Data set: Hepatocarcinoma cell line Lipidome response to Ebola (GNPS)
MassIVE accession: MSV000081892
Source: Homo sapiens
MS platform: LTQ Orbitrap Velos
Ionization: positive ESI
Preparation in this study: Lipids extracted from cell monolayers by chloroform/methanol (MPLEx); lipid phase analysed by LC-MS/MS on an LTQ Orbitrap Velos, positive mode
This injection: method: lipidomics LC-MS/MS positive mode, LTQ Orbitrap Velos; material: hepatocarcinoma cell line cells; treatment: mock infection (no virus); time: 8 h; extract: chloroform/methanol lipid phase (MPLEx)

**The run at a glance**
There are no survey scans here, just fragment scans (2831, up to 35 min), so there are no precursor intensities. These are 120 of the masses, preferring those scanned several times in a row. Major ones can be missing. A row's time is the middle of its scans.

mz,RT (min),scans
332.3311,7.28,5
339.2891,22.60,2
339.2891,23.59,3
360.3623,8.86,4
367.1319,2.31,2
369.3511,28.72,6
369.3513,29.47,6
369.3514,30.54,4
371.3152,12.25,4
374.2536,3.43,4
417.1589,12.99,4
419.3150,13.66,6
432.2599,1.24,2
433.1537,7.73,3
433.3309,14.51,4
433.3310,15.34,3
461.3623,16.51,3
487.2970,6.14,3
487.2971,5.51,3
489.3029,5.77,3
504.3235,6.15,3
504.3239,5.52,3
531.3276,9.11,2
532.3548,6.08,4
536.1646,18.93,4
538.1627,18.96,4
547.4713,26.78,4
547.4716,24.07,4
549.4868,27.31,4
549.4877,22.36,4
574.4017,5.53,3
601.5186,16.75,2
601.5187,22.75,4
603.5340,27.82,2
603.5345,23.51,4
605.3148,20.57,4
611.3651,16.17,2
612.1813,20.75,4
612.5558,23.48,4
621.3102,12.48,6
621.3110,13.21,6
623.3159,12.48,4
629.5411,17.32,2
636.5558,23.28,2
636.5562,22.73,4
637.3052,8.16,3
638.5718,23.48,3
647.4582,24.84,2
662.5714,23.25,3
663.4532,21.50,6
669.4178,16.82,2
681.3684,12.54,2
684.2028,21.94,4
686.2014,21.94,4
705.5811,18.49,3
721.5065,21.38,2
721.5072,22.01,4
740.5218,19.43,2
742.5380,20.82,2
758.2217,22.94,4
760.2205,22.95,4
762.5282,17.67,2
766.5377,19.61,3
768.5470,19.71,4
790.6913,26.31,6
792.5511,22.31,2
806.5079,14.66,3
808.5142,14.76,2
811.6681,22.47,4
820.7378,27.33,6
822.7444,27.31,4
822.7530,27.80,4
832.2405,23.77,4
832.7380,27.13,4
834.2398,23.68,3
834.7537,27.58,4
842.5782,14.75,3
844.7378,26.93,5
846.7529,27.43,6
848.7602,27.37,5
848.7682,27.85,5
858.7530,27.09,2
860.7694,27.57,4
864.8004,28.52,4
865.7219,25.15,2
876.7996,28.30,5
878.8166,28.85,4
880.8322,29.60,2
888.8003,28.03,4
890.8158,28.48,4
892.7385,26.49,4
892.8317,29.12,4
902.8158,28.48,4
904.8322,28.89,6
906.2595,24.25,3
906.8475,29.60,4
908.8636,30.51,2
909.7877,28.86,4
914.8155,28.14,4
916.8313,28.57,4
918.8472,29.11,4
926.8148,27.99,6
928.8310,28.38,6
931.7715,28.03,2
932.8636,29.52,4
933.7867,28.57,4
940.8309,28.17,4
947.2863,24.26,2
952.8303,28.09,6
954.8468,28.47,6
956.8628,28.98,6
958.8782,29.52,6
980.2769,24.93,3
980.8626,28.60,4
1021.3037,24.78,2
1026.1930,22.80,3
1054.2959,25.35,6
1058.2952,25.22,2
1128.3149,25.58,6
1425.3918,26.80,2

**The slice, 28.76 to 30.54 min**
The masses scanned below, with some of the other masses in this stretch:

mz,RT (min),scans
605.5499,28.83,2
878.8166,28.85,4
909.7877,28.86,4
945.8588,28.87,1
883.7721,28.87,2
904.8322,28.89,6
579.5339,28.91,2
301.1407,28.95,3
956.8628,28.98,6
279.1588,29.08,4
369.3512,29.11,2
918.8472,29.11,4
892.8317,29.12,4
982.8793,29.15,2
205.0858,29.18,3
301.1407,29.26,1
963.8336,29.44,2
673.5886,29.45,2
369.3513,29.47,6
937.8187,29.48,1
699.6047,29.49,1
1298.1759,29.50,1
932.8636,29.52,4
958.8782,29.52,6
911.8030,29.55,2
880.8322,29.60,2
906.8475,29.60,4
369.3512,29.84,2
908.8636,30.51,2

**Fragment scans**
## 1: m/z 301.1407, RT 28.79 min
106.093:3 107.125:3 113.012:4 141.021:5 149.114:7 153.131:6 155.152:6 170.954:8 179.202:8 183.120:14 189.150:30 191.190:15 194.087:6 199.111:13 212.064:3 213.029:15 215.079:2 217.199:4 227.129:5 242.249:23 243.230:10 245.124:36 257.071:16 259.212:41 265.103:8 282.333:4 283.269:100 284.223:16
Ion formula C16H22NaO4+; adduct and structure open. This ion alone may not settle the call. Much of the strong signal is not assigned to this ion.

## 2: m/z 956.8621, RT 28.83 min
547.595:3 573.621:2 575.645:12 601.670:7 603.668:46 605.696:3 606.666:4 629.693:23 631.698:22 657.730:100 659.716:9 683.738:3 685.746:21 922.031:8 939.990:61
Ion formula C61H114NO6+; adduct and structure open. This scan alone may not settle the call.
Peak assignments:
- 657.730 C47H93+

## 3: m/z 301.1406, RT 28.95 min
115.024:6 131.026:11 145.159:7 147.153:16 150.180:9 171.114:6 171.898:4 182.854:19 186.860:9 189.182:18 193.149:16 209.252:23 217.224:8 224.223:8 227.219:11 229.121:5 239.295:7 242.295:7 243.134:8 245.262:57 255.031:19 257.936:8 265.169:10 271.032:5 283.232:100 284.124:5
Ion formula probably C16H22NaO4+.

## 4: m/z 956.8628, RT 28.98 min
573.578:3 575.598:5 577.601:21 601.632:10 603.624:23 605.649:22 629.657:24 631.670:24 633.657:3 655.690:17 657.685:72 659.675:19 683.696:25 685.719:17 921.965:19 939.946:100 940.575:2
Ion formula probably C61H114NO6+.

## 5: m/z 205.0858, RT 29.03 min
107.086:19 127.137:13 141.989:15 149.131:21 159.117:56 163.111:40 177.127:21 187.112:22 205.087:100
Ion formula probably C12H13O3+. This scan alone may not settle the call.

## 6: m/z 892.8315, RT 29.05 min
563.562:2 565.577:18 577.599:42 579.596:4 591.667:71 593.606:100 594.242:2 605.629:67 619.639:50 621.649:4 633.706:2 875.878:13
Ion formula C56H110NO6+; adduct and structure open. This scan alone may not settle the call.

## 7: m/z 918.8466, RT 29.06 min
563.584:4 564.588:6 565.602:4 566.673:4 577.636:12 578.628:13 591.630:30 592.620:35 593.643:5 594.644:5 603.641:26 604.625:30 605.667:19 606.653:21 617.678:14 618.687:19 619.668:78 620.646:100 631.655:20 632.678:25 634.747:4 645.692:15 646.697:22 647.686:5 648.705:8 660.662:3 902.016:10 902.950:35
Ion formula C58H112NO6+; adduct and structure open.

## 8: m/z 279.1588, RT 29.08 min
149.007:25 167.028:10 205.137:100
Ion formula C16H23O4+; adduct and structure open. This scan alone may not settle the call. Much of the strong signal is not assigned to this ion.

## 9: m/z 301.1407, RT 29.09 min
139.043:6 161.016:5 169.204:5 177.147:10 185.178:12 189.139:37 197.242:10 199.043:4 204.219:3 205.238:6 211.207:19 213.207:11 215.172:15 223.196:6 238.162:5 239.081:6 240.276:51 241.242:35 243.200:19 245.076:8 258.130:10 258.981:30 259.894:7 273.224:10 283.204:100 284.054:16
Ion formula C16H22NaO4+; adduct and structure open. This ion alone may not settle the call. Much of the strong signal is not assigned to this ion.

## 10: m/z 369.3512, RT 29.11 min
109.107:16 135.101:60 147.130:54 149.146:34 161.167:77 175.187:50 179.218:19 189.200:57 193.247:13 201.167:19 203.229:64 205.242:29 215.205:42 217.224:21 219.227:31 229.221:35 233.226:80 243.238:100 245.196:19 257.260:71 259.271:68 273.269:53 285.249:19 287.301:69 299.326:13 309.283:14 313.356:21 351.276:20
Ion formula C27H45+; adduct and structure open. This scan alone may not settle the call. Much of the strong signal is not assigned to this ion.

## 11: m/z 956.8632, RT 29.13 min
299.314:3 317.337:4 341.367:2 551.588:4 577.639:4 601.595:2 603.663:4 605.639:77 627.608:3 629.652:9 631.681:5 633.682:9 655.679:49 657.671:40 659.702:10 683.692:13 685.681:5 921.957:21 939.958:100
Ion formula C61H114NO6+; adduct and structure open.

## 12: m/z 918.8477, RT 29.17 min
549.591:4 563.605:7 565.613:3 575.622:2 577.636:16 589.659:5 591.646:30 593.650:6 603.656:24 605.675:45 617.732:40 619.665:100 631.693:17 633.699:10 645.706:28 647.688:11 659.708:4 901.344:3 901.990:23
Ion formula probably C58H112NO6+.

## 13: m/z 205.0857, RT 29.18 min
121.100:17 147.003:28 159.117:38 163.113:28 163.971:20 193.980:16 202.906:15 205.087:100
Ion formula probably C12H13O3+. This scan alone may not settle the call.

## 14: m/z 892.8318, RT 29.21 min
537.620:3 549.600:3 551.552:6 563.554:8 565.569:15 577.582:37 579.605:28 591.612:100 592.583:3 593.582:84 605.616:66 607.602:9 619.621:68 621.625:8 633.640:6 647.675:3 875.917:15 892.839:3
Ion formula probably C56H110NO6+. This scan alone may not settle the call.

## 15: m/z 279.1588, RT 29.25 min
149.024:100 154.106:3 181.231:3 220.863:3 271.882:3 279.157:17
Ion C16H23O4+, likely [M+H]+ of C16H22O4; structure open. Class: Benzene and substituted derivatives.
Structure candidates for C16H22O4 [M+H]+, most likely first:
- 0.27 Dibutyl phthalate, CCCCOC(=O)c1ccccc1C(=O)OCCCC
- 0.08 Diisobutyl phthalate, CC(C)COC(=O)c1ccccc1C(=O)OCC(C)C
- 0.07 Octyl hydrogen phthalate, CCCCCCCCOC(=O)c1ccccc1C(=O)O
- 0.58 none of these
Peak assignments:
- 149.024 C8H5O3+
- 279.157 C16H23O4+ (precursor)

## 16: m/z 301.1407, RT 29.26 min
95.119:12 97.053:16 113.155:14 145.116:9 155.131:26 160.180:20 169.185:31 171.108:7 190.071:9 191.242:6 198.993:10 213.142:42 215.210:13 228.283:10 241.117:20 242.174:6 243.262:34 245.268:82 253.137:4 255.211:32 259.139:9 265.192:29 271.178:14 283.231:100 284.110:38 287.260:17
Ion formula probably C16H22NaO4+. This scan alone may not settle the call.

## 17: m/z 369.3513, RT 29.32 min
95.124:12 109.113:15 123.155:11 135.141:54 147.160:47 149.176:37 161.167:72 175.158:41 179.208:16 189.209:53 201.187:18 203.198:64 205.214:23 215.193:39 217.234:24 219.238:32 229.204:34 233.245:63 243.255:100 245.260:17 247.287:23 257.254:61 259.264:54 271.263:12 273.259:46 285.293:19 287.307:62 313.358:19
Ion formula C27H45+; adduct and structure open. This scan alone may not settle the call. Much of the strong signal is not assigned to this ion.

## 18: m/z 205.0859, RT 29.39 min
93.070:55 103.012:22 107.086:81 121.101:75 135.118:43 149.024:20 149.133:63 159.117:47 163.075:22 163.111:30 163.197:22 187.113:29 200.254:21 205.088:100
Ion formula C12H13O3+; adduct and structure open. This scan alone may not settle the call.

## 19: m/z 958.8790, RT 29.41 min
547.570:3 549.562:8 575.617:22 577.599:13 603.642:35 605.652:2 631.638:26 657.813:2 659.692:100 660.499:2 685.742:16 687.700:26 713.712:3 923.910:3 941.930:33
Ion formula C61H116NO6+; adduct and structure open. This scan alone may not settle the call.

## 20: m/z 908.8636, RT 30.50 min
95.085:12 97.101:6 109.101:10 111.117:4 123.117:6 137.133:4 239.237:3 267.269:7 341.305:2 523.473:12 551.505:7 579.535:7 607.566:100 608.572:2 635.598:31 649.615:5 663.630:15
[M+NH4]+ of TG 54:0, C57H110O6 (rule-based lipid annotation). Only the total of carbons and double bonds is known.
Peak assignments:
- 95.085 C7H11+
- 97.101 C7H13+
- 109.101 C8H13+
- 123.117 C9H15+
- 267.269 C18H35O+
- 523.473 C33H63O4+
- 551.505 C35H67O4+
- 579.535 C37H71O4+
- 607.566 C39H75O4+
- 635.598 C41H79O4+
- 649.615 C42H81O4+
- 663.630 C43H83O4+

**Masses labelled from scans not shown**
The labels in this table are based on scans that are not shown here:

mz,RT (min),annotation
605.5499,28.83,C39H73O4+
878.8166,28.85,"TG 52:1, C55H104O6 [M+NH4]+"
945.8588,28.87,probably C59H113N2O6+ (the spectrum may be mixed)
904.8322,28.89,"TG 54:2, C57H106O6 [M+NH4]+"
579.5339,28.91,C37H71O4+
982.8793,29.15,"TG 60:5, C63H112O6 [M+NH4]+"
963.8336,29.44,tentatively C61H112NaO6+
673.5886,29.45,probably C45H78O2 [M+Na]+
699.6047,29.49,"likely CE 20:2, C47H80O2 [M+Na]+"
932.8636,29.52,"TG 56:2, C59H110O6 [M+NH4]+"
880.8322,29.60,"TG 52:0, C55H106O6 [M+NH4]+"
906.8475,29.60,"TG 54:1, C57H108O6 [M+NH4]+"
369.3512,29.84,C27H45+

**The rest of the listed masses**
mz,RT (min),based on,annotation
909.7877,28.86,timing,probably [M+Na]+ of the molecule that gives 904.8322 (TG 54:2)
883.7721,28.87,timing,probably [M+Na]+ of the molecule that gives 878.8166 (TG 52:1)
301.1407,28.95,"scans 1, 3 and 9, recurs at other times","probably C16H22NaO4+ (the spectrum may be mixed) (perhaps background, or a peak's tail)"
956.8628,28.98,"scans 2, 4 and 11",probably C61H114NO6+
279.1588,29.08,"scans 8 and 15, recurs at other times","probably C16H22O4 [M+H]+ (perhaps background, or a peak's tail)"
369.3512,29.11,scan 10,probably C27H45+ (the spectrum may be mixed)
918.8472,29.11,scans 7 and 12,probably C58H112NO6+
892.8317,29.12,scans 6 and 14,probably C56H110NO6+
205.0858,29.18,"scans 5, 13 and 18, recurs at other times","tentatively C12H13O3+ (perhaps background, or a peak's tail)"
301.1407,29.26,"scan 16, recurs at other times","tentatively C16H22NaO4+ (perhaps background, or a peak's tail)"
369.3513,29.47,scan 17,probably C27H45+ (the spectrum may be mixed)
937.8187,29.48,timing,probably [M+Na]+ of the molecule that gives 932.8636 (TG 56:2)
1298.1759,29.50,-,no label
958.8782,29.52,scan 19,probably C61H116NO6+
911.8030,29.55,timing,probably [M+Na]+ of the molecule that gives 906.8475 (TG 54:1)
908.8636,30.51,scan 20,"TG 54:0, C57H110O6 [M+NH4]+"

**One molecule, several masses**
- At 28.85 min, 2 masses probably come from one molecule, TG 52:1 (C55H104O6): 878.8166 [M+NH4]+ and 883.7721 [M+Na]+.
- At 28.89 min, 2 masses probably come from one molecule, TG 54:2 (C57H106O6): 904.8322 [M+NH4]+ and 909.7877 [M+Na]+.
- At 29.52 min, 2 masses probably come from one molecule, TG 56:2 (C59H110O6): 932.8636 [M+NH4]+ and 937.8187 [M+Na]+.
- At 29.60 min, 2 masses probably come from one molecule, TG 54:1 (C57H108O6): 906.8475 [M+NH4]+ and 911.8030 [M+Na]+.